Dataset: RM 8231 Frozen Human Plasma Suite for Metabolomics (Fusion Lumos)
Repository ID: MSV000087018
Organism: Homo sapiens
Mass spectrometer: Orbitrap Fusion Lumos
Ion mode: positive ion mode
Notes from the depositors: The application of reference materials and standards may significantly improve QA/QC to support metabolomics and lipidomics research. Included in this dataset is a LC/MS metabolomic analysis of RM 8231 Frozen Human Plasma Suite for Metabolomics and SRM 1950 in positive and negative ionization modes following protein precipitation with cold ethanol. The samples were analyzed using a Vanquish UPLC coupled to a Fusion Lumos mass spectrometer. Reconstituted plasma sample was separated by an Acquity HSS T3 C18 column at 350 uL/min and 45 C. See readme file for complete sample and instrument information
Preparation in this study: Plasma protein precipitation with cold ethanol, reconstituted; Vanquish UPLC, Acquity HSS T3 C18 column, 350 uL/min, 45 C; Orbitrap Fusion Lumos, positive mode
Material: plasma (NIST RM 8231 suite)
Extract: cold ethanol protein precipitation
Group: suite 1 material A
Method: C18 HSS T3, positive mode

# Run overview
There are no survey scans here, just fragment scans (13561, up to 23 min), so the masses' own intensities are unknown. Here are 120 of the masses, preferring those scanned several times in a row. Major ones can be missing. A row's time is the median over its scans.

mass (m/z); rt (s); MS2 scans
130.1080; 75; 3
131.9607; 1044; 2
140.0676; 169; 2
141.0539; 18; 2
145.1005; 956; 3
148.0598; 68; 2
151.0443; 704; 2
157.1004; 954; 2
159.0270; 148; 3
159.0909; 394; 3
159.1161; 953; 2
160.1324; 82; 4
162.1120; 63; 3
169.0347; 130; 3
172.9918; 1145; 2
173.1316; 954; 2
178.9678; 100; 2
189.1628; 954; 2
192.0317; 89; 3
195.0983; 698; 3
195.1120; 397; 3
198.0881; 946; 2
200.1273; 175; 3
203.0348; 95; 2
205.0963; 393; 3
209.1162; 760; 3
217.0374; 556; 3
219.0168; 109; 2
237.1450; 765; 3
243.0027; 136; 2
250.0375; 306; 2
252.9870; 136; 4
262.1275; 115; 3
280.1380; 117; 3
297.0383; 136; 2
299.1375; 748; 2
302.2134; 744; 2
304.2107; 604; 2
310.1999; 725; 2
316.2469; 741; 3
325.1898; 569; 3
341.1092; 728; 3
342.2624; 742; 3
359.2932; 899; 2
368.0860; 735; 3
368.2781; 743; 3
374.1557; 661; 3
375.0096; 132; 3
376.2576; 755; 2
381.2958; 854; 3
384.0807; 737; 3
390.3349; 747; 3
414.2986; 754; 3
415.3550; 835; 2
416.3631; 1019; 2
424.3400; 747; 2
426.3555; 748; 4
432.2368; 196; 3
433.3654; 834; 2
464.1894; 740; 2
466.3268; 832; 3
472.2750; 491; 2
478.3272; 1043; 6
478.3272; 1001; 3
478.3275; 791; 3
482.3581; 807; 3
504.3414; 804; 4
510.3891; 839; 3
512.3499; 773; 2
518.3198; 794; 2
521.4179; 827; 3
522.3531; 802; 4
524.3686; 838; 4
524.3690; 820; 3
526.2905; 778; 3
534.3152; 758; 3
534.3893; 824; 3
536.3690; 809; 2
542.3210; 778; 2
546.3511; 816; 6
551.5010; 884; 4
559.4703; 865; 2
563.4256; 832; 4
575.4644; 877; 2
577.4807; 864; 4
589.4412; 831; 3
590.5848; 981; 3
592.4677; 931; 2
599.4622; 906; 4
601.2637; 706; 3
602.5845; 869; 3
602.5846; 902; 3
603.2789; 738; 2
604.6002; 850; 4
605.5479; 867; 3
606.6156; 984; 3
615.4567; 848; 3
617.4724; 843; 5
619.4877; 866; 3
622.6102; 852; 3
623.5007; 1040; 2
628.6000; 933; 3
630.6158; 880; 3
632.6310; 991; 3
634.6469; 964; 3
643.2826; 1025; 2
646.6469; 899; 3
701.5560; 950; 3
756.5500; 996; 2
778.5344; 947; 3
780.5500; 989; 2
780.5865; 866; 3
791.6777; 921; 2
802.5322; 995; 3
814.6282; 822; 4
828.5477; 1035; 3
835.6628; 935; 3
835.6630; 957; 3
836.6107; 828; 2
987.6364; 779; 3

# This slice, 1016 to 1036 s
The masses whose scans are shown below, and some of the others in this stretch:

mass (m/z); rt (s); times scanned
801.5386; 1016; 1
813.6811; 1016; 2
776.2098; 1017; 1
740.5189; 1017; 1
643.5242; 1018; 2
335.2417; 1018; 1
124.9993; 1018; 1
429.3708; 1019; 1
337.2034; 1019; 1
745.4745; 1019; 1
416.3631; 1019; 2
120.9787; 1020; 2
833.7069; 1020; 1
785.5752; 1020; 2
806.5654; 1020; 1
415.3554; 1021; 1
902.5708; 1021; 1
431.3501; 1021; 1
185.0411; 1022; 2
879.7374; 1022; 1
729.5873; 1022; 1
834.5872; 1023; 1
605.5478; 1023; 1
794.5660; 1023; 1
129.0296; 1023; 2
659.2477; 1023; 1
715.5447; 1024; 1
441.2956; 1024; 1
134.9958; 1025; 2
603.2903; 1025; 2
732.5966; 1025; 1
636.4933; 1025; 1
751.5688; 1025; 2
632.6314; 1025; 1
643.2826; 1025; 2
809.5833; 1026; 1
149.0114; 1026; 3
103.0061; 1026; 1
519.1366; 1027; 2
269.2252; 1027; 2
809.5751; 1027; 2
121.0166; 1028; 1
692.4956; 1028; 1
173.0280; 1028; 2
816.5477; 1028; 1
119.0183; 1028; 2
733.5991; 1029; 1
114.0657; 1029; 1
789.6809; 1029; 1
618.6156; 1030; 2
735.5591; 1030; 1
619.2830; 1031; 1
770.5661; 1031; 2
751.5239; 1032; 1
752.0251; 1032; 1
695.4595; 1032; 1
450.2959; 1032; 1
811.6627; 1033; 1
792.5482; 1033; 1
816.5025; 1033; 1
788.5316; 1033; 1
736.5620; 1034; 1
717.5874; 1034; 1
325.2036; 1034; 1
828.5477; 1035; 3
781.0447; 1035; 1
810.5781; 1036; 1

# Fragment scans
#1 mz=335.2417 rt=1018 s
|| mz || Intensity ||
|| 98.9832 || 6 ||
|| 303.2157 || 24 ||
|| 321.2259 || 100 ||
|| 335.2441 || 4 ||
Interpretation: Losses from the precursor: CH4O to 303.2157. Candidate ion formulas, none certain: C17H35O6+ 0.50. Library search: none.

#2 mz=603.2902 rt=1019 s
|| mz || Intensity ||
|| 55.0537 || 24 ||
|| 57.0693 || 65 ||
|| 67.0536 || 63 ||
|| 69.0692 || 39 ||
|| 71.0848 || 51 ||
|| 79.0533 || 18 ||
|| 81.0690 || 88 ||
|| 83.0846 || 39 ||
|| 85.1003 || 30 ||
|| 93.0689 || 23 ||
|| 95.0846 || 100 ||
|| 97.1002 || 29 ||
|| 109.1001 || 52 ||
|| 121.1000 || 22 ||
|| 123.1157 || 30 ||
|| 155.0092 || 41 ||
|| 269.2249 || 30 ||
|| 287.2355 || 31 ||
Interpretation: Ion formula probably C27H49NaO11P+. Another ion of the same compound would help confirm this. (p = 0.61).
Peak formulas, by exact mass:
  287.2355: C20H31O+
  269.2249: C20H29+
  123.1157: C9H15+
  121.1000: C9H13+
  109.1001: C8H13+
  97.1002: C7H13+
  95.0846: C7H11+
  93.0689: C7H9+
  85.1003: C6H13+
  83.0846: C6H11+
  81.0690: C6H9+
  79.0533: C6H7+
  71.0848: C5H11+
  69.0692: C5H9+
  67.0536: C5H7+
  57.0693: C4H9+
  55.0537: C4H7+

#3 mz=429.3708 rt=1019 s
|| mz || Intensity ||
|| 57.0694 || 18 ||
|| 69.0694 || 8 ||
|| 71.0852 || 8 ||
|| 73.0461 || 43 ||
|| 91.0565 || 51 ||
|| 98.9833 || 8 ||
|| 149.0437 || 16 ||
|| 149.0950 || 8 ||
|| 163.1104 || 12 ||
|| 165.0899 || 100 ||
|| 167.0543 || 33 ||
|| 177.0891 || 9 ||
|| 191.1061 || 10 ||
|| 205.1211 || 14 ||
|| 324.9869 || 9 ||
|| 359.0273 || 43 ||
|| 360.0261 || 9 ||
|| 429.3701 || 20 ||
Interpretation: Ion formula probably C29H49O2+. Some main peaks are unassigned, so the spectrum may be mixed.

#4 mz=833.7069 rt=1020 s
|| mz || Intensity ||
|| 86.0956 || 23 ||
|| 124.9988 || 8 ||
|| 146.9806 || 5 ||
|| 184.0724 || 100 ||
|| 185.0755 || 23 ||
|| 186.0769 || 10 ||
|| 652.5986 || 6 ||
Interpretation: Ion C47H98N2O7P+, likely [M+H]+ of C47H97N2O7P; structure open. (p = 0.85).
Peak formulas, by exact mass:
  652.5986: C44H78NO2+
  184.0724: C5H15NO4P+
  124.9988: C2H6O4P+
  86.0956: C5H12N+

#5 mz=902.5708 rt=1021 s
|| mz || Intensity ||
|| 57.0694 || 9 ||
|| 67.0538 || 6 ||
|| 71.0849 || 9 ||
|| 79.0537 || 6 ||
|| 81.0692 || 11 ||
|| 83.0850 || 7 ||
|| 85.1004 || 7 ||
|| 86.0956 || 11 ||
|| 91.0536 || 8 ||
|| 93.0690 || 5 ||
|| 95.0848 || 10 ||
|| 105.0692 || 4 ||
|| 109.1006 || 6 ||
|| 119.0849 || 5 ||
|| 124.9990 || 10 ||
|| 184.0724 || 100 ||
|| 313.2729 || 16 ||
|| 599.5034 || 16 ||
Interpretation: Ion formula probably C45H86NNaO13P+. Another ion of the same compound would help confirm this. (p = 0.86).
Peak formulas, by exact mass:
  313.2729: C22H35N+•
  119.0849: C9H11+
  109.1006: C8H13+
  105.0692: C8H9+
  95.0848: C7H11+
  93.0690: C7H9+
  91.0536: C7H7+
  86.0956: C5H12N+
  85.1004: C6H13+
  83.0850: C6H11+
  81.0692: C6H9+
  79.0537: C6H7+
  71.0849: C5H11+
  67.0538: C5H7+
  57.0694: C4H9+

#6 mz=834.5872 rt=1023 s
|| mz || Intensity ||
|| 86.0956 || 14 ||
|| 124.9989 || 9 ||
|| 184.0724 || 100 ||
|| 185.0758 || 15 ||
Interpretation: Probably PC 40:7, C48H82NO8P, as [M+H]+. What was isolated is the M+2 isotope of that ion. (p = 0.76)

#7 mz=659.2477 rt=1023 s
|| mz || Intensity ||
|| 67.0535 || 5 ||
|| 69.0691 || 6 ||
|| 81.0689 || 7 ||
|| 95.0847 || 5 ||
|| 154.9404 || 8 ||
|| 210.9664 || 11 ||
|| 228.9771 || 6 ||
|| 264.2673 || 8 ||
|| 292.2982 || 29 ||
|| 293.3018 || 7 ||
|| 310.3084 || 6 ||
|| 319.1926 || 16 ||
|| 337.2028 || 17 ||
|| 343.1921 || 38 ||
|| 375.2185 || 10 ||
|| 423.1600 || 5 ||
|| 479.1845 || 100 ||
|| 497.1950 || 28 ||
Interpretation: Losses from the precursor: C6H10O5 to 497.1950, C6H12O6 to 479.1845. By mass alone: 95.0847 C7H11+, 81.0689 C6H9+, 69.0691 C5H9+, 67.0535 C5H7+. Formula: undetermined. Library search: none.

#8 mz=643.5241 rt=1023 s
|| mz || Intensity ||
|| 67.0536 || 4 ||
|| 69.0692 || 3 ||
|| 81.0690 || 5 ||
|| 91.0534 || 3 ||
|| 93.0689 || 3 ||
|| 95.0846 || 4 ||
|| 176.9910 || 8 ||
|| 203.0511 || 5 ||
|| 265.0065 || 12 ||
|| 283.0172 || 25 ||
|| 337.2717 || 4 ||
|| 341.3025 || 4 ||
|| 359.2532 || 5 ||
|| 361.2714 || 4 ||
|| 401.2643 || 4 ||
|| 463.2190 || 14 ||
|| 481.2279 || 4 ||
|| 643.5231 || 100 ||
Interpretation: Ion formula probably C39H72NaO5+. This scan alone may not settle the call.

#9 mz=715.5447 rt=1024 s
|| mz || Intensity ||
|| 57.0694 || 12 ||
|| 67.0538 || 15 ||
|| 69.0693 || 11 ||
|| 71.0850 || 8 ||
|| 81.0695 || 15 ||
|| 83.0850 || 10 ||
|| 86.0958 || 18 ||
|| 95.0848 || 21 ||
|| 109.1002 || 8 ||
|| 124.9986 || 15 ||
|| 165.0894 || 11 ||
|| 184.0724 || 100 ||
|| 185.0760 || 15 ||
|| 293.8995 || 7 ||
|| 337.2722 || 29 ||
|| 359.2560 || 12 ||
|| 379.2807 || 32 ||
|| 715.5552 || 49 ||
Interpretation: By mass alone: 109.1002 C8H13+, 95.0848 C7H11+, 86.0958 C5H12N+, 83.0850 C6H11+, 81.0695 C6H9+, 71.0850 C5H11+, 69.0693 C5H9+, 67.0538 C5H7+, 57.0694 C4H9+. Formula: undetermined. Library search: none.

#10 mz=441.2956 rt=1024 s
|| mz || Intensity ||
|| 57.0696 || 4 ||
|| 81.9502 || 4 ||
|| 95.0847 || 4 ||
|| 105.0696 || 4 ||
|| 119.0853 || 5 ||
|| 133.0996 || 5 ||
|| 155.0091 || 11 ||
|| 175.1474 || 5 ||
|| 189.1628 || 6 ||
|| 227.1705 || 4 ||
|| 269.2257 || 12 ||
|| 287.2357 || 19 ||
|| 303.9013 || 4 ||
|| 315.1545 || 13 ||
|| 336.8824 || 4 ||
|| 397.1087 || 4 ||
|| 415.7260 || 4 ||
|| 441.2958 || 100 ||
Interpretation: Ion C26H42NaO4+, likely [M+Na]+ of C26H42O4; structure open. (p = 0.76). Likely class: Benzene and substituted derivatives. This scan alone may not settle the call.
Chance of each structure for C26H42O4 [M+Na]+:
  Diisononyl phthalate, CC(C)CCCCCCOC(=O)c1ccccc1C(=O)OCCCCCCC(C)C: 0.29
  bis(2-ethylheptyl) benzene-1,2-dicarboxylate, CCCCCC(CC)COC(=O)c1ccccc1C(=O)OCC(CC)CCCCC: 0.03
  bis(2,5-dimethylheptyl) benzene-1,2-dicarboxylate, CCC(C)CCC(C)COC(=O)c1ccccc1C(=O)OCC(C)CCC(C)CC: 0.03
  Bis(3,5,5-trimethylhexyl) phthalate, CC(CCOC(=O)c1ccccc1C(=O)OCCC(C)CC(C)(C)C)CC(C)(C)C: 0.03
  something else: 0.62
Peak formulas, by exact mass:
  441.2958: C26H42NaO4+ (precursor)
  315.1545: C17H24NaO4+ (loss of C9H18)
  287.2357: C20H31O+ (loss of C6H11NaO3)
  189.1628: C14H21+
  175.1474: C13H19+
  133.0996: C10H13+
  119.0853: C9H11+
  105.0696: C8H9+
  95.0847: C7H11+
  57.0696: C4H9+

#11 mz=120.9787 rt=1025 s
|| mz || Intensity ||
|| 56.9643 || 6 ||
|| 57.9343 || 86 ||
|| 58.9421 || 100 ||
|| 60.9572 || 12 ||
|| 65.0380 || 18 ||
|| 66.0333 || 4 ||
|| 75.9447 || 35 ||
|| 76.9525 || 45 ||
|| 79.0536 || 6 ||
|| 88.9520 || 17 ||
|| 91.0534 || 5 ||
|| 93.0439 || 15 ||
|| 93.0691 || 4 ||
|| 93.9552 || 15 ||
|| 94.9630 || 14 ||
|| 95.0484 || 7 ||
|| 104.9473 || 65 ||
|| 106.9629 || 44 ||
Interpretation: Likely inorganic or metal-containing ion. (p = 0.80)

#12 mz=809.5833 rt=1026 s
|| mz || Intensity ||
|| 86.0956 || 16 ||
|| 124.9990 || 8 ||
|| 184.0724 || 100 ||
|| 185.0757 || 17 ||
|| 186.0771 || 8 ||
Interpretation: Ion formula probably C46H83NO8P+. (p = 0.77) Likely class: Glycerophospholipids. What was isolated is the M+1 isotope of that ion.

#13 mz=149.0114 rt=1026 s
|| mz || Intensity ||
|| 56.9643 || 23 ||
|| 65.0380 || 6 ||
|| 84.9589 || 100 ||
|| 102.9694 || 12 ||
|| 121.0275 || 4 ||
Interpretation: Probably not a sample metabolite as such: calcium adduct ion, CaC3H9O4+. (p = 0.96)

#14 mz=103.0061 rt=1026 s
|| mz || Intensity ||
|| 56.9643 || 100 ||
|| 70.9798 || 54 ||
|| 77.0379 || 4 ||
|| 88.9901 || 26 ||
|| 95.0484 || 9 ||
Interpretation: Probably not a sample metabolite as such: calcium adduct ion, CaC2H7O2+. (p = 0.87)

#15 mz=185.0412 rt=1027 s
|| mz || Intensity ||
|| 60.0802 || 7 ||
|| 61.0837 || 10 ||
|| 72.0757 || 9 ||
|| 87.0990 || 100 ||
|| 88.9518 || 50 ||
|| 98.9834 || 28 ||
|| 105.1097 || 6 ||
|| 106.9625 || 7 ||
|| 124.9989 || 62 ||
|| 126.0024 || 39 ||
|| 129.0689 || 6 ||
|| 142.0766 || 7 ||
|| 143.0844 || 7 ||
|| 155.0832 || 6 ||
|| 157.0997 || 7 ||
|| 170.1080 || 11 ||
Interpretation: Ion formula probably C6H10NaO5+. The call may need more than this one scan. Some main peaks are unassigned, so the spectrum may be mixed.

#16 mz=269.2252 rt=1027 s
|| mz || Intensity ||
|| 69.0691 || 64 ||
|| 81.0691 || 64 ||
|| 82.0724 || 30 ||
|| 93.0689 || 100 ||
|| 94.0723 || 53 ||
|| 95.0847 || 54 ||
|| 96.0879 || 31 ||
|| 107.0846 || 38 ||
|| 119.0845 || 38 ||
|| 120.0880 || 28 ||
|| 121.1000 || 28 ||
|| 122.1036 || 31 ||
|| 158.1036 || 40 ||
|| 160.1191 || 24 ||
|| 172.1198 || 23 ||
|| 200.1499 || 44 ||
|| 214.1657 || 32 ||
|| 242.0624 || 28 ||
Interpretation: Ion formula probably C20H29+. Some main peaks are unassigned, so the spectrum may be mixed.

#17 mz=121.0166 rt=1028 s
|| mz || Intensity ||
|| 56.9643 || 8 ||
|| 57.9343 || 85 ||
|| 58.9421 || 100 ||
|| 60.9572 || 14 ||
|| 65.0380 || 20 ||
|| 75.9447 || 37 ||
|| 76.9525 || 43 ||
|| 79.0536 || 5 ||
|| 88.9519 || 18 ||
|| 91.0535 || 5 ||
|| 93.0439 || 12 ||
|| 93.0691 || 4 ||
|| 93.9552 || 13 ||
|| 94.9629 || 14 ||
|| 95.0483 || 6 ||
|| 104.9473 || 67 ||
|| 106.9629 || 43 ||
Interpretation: Likely inorganic or metal-containing ion. (p = 0.80)

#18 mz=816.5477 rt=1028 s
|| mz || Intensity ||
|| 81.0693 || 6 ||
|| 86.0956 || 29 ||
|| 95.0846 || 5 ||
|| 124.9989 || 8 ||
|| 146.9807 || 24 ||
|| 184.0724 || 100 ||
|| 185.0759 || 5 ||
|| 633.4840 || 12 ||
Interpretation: Ion formula probably C45H80NNaO8P+. (p = 0.90). Likely class: Glycerophospholipids. This scan alone may not settle the call.
Peak formulas, by exact mass:
  633.4840: C42H65O4+
  146.9807: C2H5NaO4P+
  95.0846: C7H11+
  86.0956: C5H12N+
  81.0693: C6H9+

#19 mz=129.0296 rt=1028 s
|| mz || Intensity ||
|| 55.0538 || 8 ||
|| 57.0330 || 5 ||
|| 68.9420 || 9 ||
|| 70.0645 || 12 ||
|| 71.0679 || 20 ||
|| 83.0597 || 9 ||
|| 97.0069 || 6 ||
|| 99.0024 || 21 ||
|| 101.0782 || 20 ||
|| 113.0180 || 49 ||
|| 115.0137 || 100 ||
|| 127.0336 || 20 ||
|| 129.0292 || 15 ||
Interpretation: Probably not a sample metabolite as such: magnesium adduct ion, MgC6H5N2+. (p = 0.91)

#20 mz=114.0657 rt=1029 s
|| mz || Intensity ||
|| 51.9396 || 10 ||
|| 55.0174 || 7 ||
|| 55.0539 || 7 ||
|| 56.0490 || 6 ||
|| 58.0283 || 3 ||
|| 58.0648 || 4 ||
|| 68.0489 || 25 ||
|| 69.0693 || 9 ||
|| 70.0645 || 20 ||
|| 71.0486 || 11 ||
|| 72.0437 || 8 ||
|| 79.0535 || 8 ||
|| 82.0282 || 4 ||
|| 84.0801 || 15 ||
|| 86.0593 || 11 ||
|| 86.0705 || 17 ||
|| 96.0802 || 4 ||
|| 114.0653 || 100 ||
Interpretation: Ion C4H8N3O+, likely [M+H]+ of C4H7N3O; structure open.

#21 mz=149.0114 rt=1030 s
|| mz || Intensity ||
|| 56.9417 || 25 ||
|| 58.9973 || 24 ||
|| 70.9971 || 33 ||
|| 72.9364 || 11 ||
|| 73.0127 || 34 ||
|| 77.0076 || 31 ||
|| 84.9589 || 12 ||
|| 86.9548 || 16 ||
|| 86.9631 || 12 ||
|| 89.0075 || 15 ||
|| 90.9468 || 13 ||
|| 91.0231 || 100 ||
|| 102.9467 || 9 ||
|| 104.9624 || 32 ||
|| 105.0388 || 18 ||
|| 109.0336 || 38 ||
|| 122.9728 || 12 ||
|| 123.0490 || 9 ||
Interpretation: Likely inorganic or metal-containing ion. This scan alone may not settle the call. (p = 0.78)

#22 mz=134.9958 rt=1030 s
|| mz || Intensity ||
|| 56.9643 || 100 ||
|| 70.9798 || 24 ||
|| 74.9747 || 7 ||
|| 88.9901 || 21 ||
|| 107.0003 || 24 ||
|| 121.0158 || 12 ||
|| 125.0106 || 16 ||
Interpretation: Probably not a sample metabolite as such: calcium adduct ion, CaC2H7O4+. (p = 0.93)

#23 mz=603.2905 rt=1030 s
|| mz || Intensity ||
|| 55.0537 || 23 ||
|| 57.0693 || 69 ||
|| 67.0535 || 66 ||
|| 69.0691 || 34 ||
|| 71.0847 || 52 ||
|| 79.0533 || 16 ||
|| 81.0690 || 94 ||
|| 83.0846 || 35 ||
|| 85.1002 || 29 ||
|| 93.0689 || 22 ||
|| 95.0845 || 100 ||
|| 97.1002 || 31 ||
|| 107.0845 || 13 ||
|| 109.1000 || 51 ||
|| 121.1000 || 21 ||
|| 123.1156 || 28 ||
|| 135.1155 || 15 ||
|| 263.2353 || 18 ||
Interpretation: Candidate ion formulas, none certain: C29H48O11P+ 0.65; C36H43O8+ 0.12. Top candidate: [M+H]+ of C29H47O11P. If C29H48O11P+: fragments: 263.2353 C18H31O+, 135.1155 C10H15+, 123.1156 C9H15+, 121.1000 C9H13+, 109.1000 C8H13+, 107.0845 C8H11+, 97.1002 C7H13+, 95.0845 C7H11+, 93.0689 C7H9+, 85.1002 C6H13+, 83.0846 C6H11+, 81.0690 C6H9+, 79.0533 C6H7+, 71.0847 C5H11+, 69.0691 C5H9+, 67.0535 C5H7+, 57.0693 C4H9+, 55.0537 C4H7+. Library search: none.

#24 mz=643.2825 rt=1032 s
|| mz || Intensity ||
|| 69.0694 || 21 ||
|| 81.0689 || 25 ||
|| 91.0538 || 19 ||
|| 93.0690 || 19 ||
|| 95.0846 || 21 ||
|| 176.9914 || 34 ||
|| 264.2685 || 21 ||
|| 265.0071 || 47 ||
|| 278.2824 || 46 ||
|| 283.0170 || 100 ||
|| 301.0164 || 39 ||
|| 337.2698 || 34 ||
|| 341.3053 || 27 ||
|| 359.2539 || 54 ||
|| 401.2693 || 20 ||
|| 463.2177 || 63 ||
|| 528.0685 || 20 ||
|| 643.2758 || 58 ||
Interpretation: Losses from the precursor: C6H12O6 to 463.2177. By mass alone: 95.0846 C7H11+, 93.0690 C7H9+, 91.0538 C7H7+, 81.0689 C6H9+, 69.0694 C5H9+. Commonly read as 91.0538 (benzyl or tropylium), though other structures fit. Formula: undetermined. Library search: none.

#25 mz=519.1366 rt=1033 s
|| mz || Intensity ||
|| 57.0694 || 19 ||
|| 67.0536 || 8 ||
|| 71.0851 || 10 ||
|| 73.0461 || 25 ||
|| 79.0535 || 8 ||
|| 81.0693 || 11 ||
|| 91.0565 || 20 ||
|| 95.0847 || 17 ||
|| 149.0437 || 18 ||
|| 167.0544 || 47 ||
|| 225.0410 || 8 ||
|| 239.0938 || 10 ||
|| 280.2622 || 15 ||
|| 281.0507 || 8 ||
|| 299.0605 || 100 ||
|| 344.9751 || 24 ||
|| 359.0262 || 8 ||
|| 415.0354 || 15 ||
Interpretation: Likely siloxane background ion. (p = 0.95)

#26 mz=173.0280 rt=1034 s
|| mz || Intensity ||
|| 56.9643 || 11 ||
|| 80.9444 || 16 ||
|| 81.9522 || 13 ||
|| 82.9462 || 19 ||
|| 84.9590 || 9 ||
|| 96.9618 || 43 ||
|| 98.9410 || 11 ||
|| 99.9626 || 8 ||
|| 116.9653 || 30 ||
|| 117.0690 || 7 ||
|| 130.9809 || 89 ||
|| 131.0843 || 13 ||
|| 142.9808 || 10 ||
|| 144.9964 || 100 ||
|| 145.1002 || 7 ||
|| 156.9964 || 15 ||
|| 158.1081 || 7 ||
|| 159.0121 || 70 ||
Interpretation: Likely inorganic or metal-containing ion. This scan alone may not settle the call. (p = 0.78)

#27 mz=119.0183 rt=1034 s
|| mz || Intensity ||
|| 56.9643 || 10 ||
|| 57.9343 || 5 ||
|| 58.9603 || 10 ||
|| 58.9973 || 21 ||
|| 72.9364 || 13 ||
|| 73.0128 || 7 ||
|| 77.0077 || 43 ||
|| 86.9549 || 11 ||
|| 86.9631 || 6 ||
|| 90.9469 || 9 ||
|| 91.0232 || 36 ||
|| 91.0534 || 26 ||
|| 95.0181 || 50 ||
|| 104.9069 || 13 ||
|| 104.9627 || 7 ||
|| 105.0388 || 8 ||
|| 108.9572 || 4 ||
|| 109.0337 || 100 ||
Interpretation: Probably not a sample metabolite as such: magnesium adduct ion, MgC2H7O4+. (p = 0.69)

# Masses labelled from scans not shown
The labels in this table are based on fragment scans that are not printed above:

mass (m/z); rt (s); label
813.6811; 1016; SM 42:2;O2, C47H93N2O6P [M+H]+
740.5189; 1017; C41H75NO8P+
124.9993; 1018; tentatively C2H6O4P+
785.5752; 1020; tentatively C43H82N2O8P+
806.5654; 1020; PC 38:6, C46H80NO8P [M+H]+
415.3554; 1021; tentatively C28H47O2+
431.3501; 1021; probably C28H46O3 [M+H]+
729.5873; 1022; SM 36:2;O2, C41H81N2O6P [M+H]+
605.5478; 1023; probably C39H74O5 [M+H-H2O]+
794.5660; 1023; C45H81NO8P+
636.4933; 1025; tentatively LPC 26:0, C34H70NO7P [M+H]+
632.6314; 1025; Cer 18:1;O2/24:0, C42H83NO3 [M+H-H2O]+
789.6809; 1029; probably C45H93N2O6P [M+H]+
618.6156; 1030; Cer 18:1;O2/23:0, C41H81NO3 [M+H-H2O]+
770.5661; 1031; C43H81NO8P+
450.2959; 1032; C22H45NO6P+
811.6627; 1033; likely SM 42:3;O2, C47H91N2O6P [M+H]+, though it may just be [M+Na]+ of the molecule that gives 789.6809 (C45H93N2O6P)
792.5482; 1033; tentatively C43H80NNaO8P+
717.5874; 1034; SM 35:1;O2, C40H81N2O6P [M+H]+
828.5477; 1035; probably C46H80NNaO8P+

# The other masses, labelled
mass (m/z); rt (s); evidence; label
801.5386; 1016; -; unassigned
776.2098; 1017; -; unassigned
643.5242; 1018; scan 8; tentatively C39H72NaO5+
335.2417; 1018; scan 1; unassigned
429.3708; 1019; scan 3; tentatively C29H49O2+ (the spectrum may be mixed)
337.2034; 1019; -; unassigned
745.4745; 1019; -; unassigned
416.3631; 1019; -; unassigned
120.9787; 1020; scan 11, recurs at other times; probably an inorganic or metal-containing ion (perhaps background, or a peak's tail)
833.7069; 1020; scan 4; probably C47H97N2O7P [M+H]+
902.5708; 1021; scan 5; tentatively C45H86NNaO13P+
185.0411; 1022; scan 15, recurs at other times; tentatively C6H10NaO5+ (the spectrum may be mixed) (perhaps background, or a peak's tail)
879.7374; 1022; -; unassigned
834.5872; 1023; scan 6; perhaps an isotope peak of C48H83NO8P+
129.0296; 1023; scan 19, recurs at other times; probably a magnesium adduct ion (perhaps background, or a peak's tail)
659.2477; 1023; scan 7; unassigned
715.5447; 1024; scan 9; unassigned
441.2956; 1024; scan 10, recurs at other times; probably C26H42O4 [M+Na]+ (perhaps background, or a peak's tail)
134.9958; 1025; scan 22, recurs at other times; probably a calcium adduct ion (perhaps background, or a peak's tail)
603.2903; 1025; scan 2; tentatively C27H49NaO11P+
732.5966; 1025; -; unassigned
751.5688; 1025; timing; probably [M+Na]+ of the molecule that gives 729.5873 (SM 36:2;O2)
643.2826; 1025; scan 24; unassigned
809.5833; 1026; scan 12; perhaps an isotope peak of C46H83NO8P+
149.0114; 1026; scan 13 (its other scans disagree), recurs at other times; probably a calcium adduct ion (perhaps background, or a peak's tail)
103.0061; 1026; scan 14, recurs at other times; probably a calcium adduct ion (perhaps background, or a peak's tail)
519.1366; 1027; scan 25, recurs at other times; probably a siloxane background ion (perhaps background, or a peak's tail)
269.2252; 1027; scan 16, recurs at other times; tentatively C20H29+ (the spectrum may be mixed) (perhaps background, or a peak's tail)
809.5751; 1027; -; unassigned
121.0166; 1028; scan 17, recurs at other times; probably an inorganic or metal-containing ion (perhaps background, or a peak's tail)
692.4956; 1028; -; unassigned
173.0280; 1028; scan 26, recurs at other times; probably an inorganic or metal-containing ion (perhaps background, or a peak's tail)
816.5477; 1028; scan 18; tentatively C45H80NNaO8P+
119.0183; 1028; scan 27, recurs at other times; probably a magnesium adduct ion (perhaps background, or a peak's tail)
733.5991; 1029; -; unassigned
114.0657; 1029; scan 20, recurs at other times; probably C4H7N3O [M+H]+ (perhaps background, or a peak's tail)
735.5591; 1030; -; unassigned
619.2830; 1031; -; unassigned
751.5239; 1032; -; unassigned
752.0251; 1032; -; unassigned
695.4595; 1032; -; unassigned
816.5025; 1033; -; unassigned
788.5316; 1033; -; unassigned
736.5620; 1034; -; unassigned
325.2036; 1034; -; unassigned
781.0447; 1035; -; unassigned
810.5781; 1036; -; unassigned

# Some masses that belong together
- At 1022 s, 2 masses probably come from one molecule, SM 36:2;O2 (C41H81N2O6P): 729.5873 [M+H]+ and 751.5688 [M+Na]+.